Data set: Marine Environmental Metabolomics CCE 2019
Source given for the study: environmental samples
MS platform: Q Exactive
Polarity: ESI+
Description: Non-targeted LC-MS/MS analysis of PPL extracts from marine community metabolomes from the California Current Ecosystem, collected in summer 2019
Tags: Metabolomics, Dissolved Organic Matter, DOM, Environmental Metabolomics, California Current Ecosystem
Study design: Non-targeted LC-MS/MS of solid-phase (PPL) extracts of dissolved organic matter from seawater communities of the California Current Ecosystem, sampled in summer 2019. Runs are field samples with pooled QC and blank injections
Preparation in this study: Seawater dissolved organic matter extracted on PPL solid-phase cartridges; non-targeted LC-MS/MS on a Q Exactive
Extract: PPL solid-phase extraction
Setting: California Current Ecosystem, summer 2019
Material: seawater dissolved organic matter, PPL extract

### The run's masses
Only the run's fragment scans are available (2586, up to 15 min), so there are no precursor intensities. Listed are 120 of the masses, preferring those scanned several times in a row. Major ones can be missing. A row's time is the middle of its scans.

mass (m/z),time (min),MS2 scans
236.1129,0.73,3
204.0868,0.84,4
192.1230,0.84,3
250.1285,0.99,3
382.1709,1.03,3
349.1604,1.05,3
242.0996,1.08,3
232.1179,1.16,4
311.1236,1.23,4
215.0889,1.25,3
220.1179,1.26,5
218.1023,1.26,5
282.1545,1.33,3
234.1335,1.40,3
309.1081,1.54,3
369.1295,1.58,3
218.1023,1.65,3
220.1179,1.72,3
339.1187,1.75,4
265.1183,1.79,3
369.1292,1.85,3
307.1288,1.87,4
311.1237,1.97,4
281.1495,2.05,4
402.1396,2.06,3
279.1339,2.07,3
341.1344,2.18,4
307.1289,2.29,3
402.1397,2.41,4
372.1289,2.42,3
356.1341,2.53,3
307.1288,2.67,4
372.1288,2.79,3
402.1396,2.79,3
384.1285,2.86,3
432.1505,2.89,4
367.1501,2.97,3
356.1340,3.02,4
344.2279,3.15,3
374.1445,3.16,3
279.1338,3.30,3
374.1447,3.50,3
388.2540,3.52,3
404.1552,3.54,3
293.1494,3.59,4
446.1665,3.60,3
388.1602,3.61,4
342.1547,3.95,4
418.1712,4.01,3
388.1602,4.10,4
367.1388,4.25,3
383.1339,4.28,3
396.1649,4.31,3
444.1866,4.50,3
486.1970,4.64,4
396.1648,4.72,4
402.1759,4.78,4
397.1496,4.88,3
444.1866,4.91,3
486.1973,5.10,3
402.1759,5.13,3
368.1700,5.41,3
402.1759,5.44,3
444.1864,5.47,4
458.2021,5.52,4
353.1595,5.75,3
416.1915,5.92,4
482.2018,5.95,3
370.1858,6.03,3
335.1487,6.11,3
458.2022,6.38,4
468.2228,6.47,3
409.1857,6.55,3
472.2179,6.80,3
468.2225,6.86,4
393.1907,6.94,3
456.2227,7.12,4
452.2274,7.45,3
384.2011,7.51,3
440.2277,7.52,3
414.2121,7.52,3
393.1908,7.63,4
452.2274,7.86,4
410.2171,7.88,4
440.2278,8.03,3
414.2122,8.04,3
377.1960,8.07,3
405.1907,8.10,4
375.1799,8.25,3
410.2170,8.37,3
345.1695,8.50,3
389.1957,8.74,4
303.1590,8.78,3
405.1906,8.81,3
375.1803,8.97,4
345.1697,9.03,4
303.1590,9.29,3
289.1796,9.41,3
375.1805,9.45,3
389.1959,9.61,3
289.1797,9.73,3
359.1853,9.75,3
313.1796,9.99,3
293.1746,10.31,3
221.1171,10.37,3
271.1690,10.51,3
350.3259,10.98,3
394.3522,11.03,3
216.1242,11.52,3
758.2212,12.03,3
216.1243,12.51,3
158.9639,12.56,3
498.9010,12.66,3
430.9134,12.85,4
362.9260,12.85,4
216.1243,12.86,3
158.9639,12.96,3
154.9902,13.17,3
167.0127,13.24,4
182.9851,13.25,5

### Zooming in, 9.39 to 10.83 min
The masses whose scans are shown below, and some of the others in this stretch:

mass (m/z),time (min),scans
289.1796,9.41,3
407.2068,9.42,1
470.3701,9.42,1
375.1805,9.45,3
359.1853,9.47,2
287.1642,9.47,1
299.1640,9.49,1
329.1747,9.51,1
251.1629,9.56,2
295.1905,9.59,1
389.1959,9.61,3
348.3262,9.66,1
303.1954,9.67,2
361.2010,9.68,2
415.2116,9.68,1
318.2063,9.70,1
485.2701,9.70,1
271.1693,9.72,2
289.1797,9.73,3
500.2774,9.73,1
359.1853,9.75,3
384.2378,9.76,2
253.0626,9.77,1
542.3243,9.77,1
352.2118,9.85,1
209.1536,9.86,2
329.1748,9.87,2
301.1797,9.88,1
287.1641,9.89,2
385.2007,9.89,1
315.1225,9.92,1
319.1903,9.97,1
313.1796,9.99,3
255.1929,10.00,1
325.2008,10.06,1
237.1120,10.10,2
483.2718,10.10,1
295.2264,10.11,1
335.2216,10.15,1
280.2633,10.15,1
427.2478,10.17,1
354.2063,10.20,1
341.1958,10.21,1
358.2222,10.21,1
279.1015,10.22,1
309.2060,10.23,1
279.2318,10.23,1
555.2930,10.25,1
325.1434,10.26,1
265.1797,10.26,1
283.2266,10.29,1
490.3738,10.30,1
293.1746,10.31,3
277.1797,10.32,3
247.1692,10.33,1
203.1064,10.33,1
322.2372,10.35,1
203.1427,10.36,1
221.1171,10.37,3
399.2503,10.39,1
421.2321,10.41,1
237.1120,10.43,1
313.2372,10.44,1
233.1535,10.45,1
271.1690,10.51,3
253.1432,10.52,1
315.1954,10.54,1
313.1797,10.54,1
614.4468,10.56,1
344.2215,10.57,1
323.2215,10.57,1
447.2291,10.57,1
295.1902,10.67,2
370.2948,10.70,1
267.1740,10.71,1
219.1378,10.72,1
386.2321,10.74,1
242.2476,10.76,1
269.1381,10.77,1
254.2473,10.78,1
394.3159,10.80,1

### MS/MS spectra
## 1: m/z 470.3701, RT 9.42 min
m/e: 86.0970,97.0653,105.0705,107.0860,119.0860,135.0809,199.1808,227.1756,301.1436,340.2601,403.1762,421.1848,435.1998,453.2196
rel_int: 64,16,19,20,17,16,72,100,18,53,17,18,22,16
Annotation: The ion is C24H48N5O4+. This scan alone may not settle the call.
Peak formulas, by exact mass: m/z 86.0970 C5H12N+; m/z 97.0653 C6H9O+; m/z 105.0705 C8H9+; m/z 107.0860 C8H11+; m/z 119.0860 C9H11+; m/z 135.0809 C9H11O+; m/z 199.1808 C11H23N2O+; m/z 227.1756 C12H23N2O2+; m/z 340.2601 C18H34N3O3+

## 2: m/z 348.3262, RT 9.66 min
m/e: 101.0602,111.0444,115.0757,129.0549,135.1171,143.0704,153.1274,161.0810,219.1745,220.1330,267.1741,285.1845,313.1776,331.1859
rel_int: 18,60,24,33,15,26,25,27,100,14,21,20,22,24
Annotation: The ion is C23H42NO+.

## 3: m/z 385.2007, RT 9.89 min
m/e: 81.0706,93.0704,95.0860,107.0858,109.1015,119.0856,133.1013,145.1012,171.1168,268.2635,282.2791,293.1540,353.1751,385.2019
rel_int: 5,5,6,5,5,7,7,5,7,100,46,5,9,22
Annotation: Tentative composition C23H29O5+. Much of the strong signal is not assigned to this ion.

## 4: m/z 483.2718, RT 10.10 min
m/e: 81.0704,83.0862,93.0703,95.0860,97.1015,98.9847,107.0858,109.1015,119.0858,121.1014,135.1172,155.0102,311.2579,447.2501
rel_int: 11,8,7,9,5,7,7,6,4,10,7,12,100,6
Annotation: The ion is C22H44O9P+.

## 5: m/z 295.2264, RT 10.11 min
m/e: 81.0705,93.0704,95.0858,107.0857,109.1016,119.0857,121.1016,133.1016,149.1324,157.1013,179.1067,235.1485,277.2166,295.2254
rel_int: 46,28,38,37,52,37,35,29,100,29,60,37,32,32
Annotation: Likely formula C18H30O3 ([M+H]+, ion C18H31O3+).
Peak formulas, by exact mass: m/z 81.0705 C6H9+; m/z 93.0704 C7H9+; m/z 95.0858 C7H11+; m/z 107.0857 C8H11+; m/z 109.1016 C8H13+; m/z 119.0857 C9H11+; m/z 121.1016 C9H13+; m/z 133.1016 C10H13+; m/z 149.1324 C11H17+; m/z 179.1067 C11H15O2+; m/z 277.2166 C18H29O2+ loss of H2O; m/z 295.2254 C18H31O3+ precursor

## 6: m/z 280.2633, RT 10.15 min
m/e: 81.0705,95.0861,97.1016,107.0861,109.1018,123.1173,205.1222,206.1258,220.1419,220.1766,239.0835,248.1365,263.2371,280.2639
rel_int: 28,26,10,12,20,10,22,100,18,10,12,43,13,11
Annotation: Tentative composition C18H34NO+.

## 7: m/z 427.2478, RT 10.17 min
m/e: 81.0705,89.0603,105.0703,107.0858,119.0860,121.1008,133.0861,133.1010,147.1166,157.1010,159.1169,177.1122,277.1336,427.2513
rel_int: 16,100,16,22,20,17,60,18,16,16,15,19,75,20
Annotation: Tentative composition C26H35O5+.
Peak formulas, by exact mass: m/z 81.0705 C6H9+; m/z 105.0703 C8H9+; m/z 107.0858 C8H11+; m/z 119.0860 C9H11+; m/z 121.1008 C9H13+; m/z 133.1010 C10H13+; m/z 147.1166 C11H15+; m/z 159.1169 C12H15+; m/z 427.2513 C26H35O5+ precursor

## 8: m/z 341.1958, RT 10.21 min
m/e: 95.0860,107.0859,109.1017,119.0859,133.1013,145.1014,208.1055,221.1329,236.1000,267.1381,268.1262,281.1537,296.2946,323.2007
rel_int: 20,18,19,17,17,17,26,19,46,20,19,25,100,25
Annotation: The ion is C18H29O6+. This ion alone may not settle the call.
Peak formulas, by exact mass: m/z 95.0860 C7H11+; m/z 107.0859 C8H11+; m/z 109.1017 C8H13+; m/z 119.0859 C9H11+; m/z 133.1013 C10H13+; m/z 145.1014 C11H13+; m/z 221.1329 C17H17+

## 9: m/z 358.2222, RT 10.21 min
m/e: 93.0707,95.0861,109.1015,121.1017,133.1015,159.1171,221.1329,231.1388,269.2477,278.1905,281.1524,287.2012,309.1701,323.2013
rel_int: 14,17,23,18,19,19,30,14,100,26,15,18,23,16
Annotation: The ion is C18H32NO6+. This scan alone may not settle the call.

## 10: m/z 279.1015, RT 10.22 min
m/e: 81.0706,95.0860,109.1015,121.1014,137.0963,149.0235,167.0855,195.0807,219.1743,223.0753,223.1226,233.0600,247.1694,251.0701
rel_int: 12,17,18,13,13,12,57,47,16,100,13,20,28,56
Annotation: Likely formula C18H14O3 ([M+H]+, ion C18H15O3+).
Possible structures (probability): 2-ethoxy-3-phenylnaphthalene-1,4-dione, CCOC1=C(c2ccccc2)C(=O)c2ccccc2C1=O as [M+H]+, p=0.49; 2-ethoxy-6-phenylnaphthalene-1,4-dione, CCOC1=CC(=O)c2cc(-c3ccccc3)ccc2C1=O as [M+H]+, p=0.07; ethyl 2-[3-(2-hydroxyphenyl)prop-2-enoyl]benzoate, CCOC(=O)c1ccccc1C(=O)C=Cc1ccccc1O as [M+H-H2O]+, p=0.04; CCOC1=C(c2ccccc2)C(=O)C(=O)c2ccccc21 as [M+H]+ (in silico), p=0.03; other, p=0.37
Peak formulas, by exact mass: m/z 81.0706 C6H9+; m/z 149.0235 C8H5O3+; m/z 167.0855 C13H11+; m/z 195.0807 C14H11O+ loss of C4H4O2; m/z 223.0753 C15H11O2+ loss of C3H4O; m/z 233.0600 C16H9O2+ loss of C2H6O; m/z 251.0701 C16H11O3+ loss of C2H4

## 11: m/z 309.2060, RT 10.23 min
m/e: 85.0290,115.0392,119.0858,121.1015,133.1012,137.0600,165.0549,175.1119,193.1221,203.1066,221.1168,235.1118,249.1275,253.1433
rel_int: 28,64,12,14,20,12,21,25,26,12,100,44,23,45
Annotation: Likely formula C18H28O4 ([M+H]+, ion C18H29O4+).
Peak formulas, by exact mass: m/z 85.0290 C4H5O2+; m/z 115.0392 C5H7O3+; m/z 119.0858 C9H11+; m/z 121.1015 C9H13+; m/z 133.1012 C10H13+; m/z 137.0600 C8H9O2+; m/z 165.0549 C9H9O3+; m/z 175.1119 C12H15O+; m/z 193.1221 C12H17O2+; m/z 253.1433 C14H21O4+ loss of C4H8

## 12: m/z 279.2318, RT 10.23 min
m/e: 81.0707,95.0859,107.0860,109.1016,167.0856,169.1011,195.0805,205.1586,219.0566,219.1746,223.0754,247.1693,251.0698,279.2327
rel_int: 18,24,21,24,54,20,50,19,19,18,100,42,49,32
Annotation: The ion is C18H31O2+. This scan alone may not settle the call. Much of the strong signal is not assigned to this ion.

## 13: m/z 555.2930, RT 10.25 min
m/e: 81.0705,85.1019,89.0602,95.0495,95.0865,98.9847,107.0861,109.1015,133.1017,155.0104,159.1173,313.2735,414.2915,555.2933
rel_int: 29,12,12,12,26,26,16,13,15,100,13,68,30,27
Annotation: Probably LPI 16:0, C25H49O12P, as [M+H-H2O]+. This scan alone may not settle the call.
Peak formulas, by exact mass: m/z 81.0705 C6H9+; m/z 85.1019 C6H13+; m/z 89.0602 C4H9O2+; m/z 95.0495 C6H7O+; m/z 95.0865 C7H11+; m/z 98.9847 H4O4P+; m/z 107.0861 C8H11+; m/z 109.1015 C8H13+; m/z 133.1017 C10H13+; m/z 155.0104 C3H8O5P+; m/z 159.1173 C12H15+; m/z 555.2933 C25H48O11P+ precursor

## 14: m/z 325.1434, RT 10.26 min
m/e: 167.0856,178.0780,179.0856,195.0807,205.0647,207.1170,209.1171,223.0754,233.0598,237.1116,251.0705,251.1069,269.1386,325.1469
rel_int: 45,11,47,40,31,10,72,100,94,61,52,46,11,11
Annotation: Likely formula C20H20O4 ([M+H]+, ion C20H21O4+).
Peak formulas, by exact mass: m/z 167.0856 C13H11+; m/z 178.0780 C14H10+•; m/z 179.0856 C14H11+; m/z 195.0807 C14H11O+; m/z 205.0647 C15H9O+; m/z 207.1170 C16H15+; m/z 209.1171 C12H17O3+; m/z 223.0754 C15H11O2+; m/z 251.0705 C16H11O3+ loss of C4H10O; m/z 251.1069 C17H15O2+ loss of C3H6O2; m/z 325.1469 C20H21O4+ precursor

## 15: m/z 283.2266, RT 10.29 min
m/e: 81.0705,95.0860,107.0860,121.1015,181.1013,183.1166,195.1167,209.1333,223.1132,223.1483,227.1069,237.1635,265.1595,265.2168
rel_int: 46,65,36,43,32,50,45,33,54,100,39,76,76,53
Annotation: The ion is C17H31O3+.

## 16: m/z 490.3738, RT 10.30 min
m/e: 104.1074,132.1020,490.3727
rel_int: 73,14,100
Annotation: Tentatively LDGCC 16:0, CCCCCCCCCCCCCCCC(=O)OCC(O)COC(OCC[N+](C)(C)C)C(=O)[O-] or a related isomer (C26H51NO7, [M+H]+).
Peak formulas, by exact mass: m/z 104.1074 C5H14NO+; m/z 132.1020 C6H14NO2+; m/z 490.3727 C26H52NO7+ precursor

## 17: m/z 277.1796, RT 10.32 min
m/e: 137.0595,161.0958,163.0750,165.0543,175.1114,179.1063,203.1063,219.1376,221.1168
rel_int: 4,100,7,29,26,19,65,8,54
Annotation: The ion is C17H25O3+. This scan alone may not settle the call.
Peak formulas, by exact mass: m/z 137.0595 C8H9O2+; m/z 161.0958 C11H13O+; m/z 163.0750 C10H11O2+; m/z 165.0543 C9H9O3+; m/z 175.1114 C12H15O+; m/z 179.1063 C11H15O2+ loss of C6H10O

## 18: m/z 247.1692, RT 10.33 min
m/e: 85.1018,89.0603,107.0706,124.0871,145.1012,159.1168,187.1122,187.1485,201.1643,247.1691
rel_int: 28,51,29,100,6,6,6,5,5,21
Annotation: The ion is C16H23O2+.

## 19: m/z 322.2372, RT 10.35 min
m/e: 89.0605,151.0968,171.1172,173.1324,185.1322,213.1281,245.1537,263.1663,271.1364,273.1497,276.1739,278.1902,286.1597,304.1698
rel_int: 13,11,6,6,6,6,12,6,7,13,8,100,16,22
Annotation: Likely formula C19H28O3 ([M+NH4]+, ion C19H32NO3+).

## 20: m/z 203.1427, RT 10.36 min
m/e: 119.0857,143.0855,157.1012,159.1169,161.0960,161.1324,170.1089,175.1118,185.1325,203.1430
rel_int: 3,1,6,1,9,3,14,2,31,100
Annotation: Likely formula C14H18O ([M+H]+, ion C14H19O+).
Peak formulas, by exact mass: m/z 119.0857 C9H11+ loss of C5H8O; m/z 143.0855 C11H11+ loss of C3H8O; m/z 159.1169 C12H15+ loss of C2H4O; m/z 161.0960 C11H13O+ loss of C3H6; m/z 161.1324 C12H17+ loss of C2H2O; m/z 170.1089 C13H14+•; m/z 175.1118 C12H15O+ loss of C2H4; m/z 185.1325 C14H17+ loss of H2O; m/z 203.1430 C14H19O+ precursor

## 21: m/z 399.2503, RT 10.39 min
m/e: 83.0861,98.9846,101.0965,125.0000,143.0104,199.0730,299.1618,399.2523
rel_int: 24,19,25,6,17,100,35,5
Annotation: Neutral formula C18H39O7P ([M+H]+); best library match Tri(butoxyethyl)phosphate, SMILES P(=O)(OCCOCCCC)(OCCOCCCC)OCCOCCCC.
Peak formulas, by exact mass: m/z 83.0861 C6H11+; m/z 98.9846 H4O4P+; m/z 101.0965 C6H13O+ from *CCOCCCC; m/z 125.0000 C2H6O4P+; m/z 143.0104 C2H8O5P+; m/z 199.0730 C6H16O5P+; m/z 299.1618 C12H28O6P+ from *OP(=O)(OCCOCCCC)OCCOCCCC; m/z 399.2523 C18H40O7P+ precursor

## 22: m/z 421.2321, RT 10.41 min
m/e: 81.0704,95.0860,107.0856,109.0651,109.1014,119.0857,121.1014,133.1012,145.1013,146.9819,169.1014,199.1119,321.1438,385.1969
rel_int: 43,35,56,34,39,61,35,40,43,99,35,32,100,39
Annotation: Elutes with scan 21, and the two masses fit one molecule, C18H39O7P, as [M+H]+ there and [M+Na]+ here. Going by this scan only: Candidate ion formulas, none certain: C18H39NaO7P+ 0.55. If right, neutral C18H39O7P, [M+Na]+. Under C18H39NaO7P+: assigned product ions: 321.1438 C12H27NaO6P+, 199.1119 C14H15O+, 169.1014 C13H13+, 146.9819 C2H5NaO4P+, 145.1013 C11H13+, 133.1012 C10H13+, 121.1014 C9H13+, 119.0857 C9H11+, 109.1014 C8H13+, 109.0651 C7H9O+, 107.0856 C8H11+, 95.0860 C7H11+, 81.0704 C6H9+.

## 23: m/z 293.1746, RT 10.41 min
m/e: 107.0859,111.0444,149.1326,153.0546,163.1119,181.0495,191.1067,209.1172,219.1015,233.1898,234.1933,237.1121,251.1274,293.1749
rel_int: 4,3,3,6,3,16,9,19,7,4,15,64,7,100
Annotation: Tentative composition C17H25O4+.
Peak formulas, by exact mass: m/z 107.0859 C8H11+; m/z 111.0444 C6H7O2+; m/z 149.1326 C11H17+; m/z 153.0546 C8H9O3+; m/z 163.1119 C11H15O+; m/z 181.0495 C9H9O4+; m/z 191.1067 C12H15O2+; m/z 209.1172 C12H17O3+ loss of C5H8O; m/z 219.1015 C13H15O3+ loss of C4H10O; m/z 237.1121 C13H17O4+ loss of C4H8; m/z 293.1749 C17H25O4+ precursor

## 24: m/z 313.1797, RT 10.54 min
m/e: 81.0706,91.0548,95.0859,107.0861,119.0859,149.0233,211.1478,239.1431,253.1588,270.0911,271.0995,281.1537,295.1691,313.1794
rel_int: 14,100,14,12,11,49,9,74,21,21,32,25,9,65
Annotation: The ion is C20H25O3+. This scan alone may not settle the call.
Peak formulas, by exact mass: m/z 81.0706 C6H9+; m/z 91.0548 C7H7+; m/z 95.0859 C7H11+; m/z 107.0861 C8H11+; m/z 119.0859 C9H11+; m/z 149.0233 C8H5O3+; m/z 239.1431 C17H19O+ loss of C3H6O2; m/z 253.1588 C18H21O+ loss of C2H4O2; m/z 281.1537 C19H21O2+ loss of CH4O; m/z 313.1794 C20H25O3+ precursor

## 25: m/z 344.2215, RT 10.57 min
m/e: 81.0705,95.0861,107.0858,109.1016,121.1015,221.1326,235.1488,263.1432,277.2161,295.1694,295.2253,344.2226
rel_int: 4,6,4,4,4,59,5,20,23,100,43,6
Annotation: Likely formula C21H26O3 ([M+NH4]+, ion C21H30NO3+).
Peak formulas, by exact mass: m/z 81.0705 C6H9+; m/z 95.0861 C7H11+; m/z 107.0858 C8H11+; m/z 109.1016 C8H13+; m/z 121.1015 C9H13+; m/z 235.1488 C18H19+; m/z 263.1432 C19H19O+; m/z 277.2161 C18H29O2+ loss of C3HNO; m/z 295.1694 C20H23O2+; m/z 344.2226 C21H30NO3+ precursor

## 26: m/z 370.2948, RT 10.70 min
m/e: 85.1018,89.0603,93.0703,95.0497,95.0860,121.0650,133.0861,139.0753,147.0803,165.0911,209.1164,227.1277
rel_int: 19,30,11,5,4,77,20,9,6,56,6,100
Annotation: Likely formula C21H36O4 ([M+NH4]+, ion C21H40NO4+). Likely class: Phenol ethers.
Possible structures for C21H36O4 [M+NH4]+ (probability): CCCCCCC(C)(C)c1ccc(OCCOCCOCCO)cc1, p=0.29; other, p=0.71
Peak formulas, by exact mass: m/z 85.1018 C6H13+; m/z 93.0703 C7H9+; m/z 95.0497 C6H7O+; m/z 95.0860 C7H11+; m/z 121.0650 C8H9O+; m/z 139.0753 C8H11O2+; m/z 147.0803 C10H11O+; m/z 165.0911 C10H13O2+; m/z 227.1277 C12H19O4+

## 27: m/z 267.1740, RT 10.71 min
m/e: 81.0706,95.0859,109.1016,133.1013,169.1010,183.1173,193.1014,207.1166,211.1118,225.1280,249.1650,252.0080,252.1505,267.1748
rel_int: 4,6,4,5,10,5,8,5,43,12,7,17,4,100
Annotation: The ion is C19H23O+.
Peak formulas, by exact mass: m/z 81.0706 C6H9+; m/z 95.0859 C7H11+; m/z 109.1016 C8H13+; m/z 133.1013 C10H13+; m/z 169.1010 C13H13+ loss of C6H10O; m/z 183.1173 C14H15+ loss of C5H8O; m/z 193.1014 C15H13+ loss of C4H10O; m/z 207.1166 C16H15+ loss of C3H8O; m/z 211.1118 C15H15O+ loss of C4H8; m/z 225.1280 C16H17O+ loss of C3H6; m/z 249.1650 C19H21+ loss of H2O; m/z 267.1748 C19H23O+ precursor

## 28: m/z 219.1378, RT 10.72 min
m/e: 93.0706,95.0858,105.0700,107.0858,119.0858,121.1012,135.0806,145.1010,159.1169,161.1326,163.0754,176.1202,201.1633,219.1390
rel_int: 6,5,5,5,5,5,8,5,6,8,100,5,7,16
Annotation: The ion is C14H19O2+.
Peak formulas, by exact mass: m/z 93.0706 C7H9+; m/z 95.0858 C7H11+; m/z 105.0700 C8H9+; m/z 107.0858 C8H11+; m/z 119.0858 C9H11+; m/z 121.1012 C9H13+ loss of C5H6O2; m/z 135.0806 C9H11O+ loss of C5H8O; m/z 145.1010 C11H13+ loss of C3H6O2; m/z 159.1169 C12H15+ loss of C2H4O2; m/z 161.1326 C12H17+ loss of C2H2O2; m/z 163.0754 C10H11O2+ loss of C4H8; m/z 219.1390 C14H19O2+ precursor

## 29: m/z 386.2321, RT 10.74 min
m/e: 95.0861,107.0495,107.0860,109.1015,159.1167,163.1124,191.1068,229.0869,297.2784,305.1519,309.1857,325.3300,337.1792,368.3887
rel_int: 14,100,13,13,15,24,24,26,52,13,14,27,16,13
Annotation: Likely formula C23H28O4 ([M+NH4]+, ion C23H32NO4+).
Peak formulas, by exact mass: m/z 95.0861 C7H11+; m/z 107.0495 C7H7O+; m/z 107.0860 C8H11+; m/z 109.1015 C8H13+; m/z 159.1167 C12H15+; m/z 163.1124 C11H15O+; m/z 191.1068 C12H15O2+; m/z 229.0869 C14H13O3+; m/z 309.1857 C21H25O2+ loss of C2H7NO2

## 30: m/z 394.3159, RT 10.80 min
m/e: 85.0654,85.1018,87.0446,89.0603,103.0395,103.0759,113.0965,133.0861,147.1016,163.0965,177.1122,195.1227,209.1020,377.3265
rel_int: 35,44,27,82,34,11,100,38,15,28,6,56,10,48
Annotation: Likely formula C20H40O6 ([M+NH4]+, ion C20H44NO6+).
Peak formulas, by exact mass: m/z 85.0654 C5H9O+; m/z 85.1018 C6H13+; m/z 87.0446 C4H7O2+; m/z 89.0603 C4H9O2+; m/z 103.0395 C4H7O3+; m/z 103.0759 C5H11O2+; m/z 113.0965 C7H13O+; m/z 133.0861 C6H13O3+; m/z 147.1016 C7H15O3+; m/z 163.0965 C7H15O4+; m/z 177.1122 C8H17O4+; m/z 195.1227 C8H19O5+; m/z 209.1020 C8H17O6+

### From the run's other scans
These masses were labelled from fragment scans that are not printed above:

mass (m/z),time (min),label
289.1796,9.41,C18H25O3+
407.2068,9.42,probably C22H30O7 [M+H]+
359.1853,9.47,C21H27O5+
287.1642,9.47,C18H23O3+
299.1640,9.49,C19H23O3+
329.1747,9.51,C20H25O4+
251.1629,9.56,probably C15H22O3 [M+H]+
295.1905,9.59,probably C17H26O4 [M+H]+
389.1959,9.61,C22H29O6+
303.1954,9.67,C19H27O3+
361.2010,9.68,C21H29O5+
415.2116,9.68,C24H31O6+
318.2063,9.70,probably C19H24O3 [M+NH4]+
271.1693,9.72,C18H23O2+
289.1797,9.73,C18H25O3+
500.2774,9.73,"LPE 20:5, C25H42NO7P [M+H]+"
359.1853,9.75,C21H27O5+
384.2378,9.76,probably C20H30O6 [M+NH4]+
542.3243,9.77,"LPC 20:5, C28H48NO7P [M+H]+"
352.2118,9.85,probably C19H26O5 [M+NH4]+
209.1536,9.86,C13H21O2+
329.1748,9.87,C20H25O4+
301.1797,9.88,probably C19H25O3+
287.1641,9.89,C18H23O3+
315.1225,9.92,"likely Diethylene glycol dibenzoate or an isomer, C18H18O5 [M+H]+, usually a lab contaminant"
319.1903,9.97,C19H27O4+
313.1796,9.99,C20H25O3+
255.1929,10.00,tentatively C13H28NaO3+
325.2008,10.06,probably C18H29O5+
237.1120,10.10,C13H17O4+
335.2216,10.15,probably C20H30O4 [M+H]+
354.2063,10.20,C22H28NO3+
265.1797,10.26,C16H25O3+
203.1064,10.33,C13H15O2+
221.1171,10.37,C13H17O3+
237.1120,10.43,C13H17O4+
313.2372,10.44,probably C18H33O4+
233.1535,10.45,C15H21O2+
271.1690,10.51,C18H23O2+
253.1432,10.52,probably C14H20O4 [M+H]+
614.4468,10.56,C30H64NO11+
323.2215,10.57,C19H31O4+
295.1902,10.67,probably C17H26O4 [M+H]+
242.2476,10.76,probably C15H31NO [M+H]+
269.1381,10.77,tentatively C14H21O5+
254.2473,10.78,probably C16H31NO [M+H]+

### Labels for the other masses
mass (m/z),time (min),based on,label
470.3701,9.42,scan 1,probably C24H48N5O4+
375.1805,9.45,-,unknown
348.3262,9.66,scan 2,probably C23H42NO+
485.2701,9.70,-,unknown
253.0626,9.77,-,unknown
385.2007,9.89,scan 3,tentatively C23H29O5+ (the spectrum may be mixed)
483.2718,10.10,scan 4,probably C22H44O9P+
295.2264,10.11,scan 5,probably C18H30O3 [M+H]+
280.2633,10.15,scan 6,tentatively C18H34NO+
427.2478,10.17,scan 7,tentatively C26H35O5+
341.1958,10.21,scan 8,probably C18H29O6+
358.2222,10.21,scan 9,probably C18H32NO6+
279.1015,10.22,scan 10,probably C18H14O3 [M+H]+
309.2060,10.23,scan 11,probably C18H28O4 [M+H]+
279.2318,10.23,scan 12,probably C18H31O2+ (the spectrum may be mixed)
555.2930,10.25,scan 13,"likely LPI 16:0, C25H49O12P [M+H-H2O]+"
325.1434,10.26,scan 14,probably C20H20O4 [M+H]+
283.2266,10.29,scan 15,probably C17H31O3+
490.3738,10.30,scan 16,"tentatively LDGCC 16:0 or an isomer, C26H51NO7 [M+H]+"
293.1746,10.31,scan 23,tentatively C17H25O4+
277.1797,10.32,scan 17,probably C17H25O3+
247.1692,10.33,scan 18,probably C16H23O2+
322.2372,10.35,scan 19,probably C19H28O3 [M+NH4]+
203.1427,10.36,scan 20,probably C14H18O [M+H]+
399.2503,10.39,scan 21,"putatively Tri(butoxyethyl)phosphate, C18H39O7P [M+H]+, usually a lab contaminant"
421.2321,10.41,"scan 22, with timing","probably [M+Na]+ of the molecule that gives 399.2503 (putatively Tri(butoxyethyl)phosphate), usually a lab contaminant"
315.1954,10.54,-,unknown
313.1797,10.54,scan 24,probably C20H25O3+
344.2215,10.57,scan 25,probably C21H26O3 [M+NH4]+
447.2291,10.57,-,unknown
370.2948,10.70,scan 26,"probably C21H36O4 [M+NH4]+, in a PEG-type series, so probably a contaminant"
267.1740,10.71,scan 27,C19H23O+
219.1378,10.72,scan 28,C14H19O2+
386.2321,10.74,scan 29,probably C23H28O4 [M+NH4]+
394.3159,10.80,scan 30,probably C20H40O6 [M+NH4]+

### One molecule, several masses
- At 10.39 min, 2 masses probably come from one molecule, putatively Tri(butoxyethyl)phosphate (C18H39O7P), usually a lab contaminant: 399.2503 [M+H]+ and 421.2321 [M+Na]+.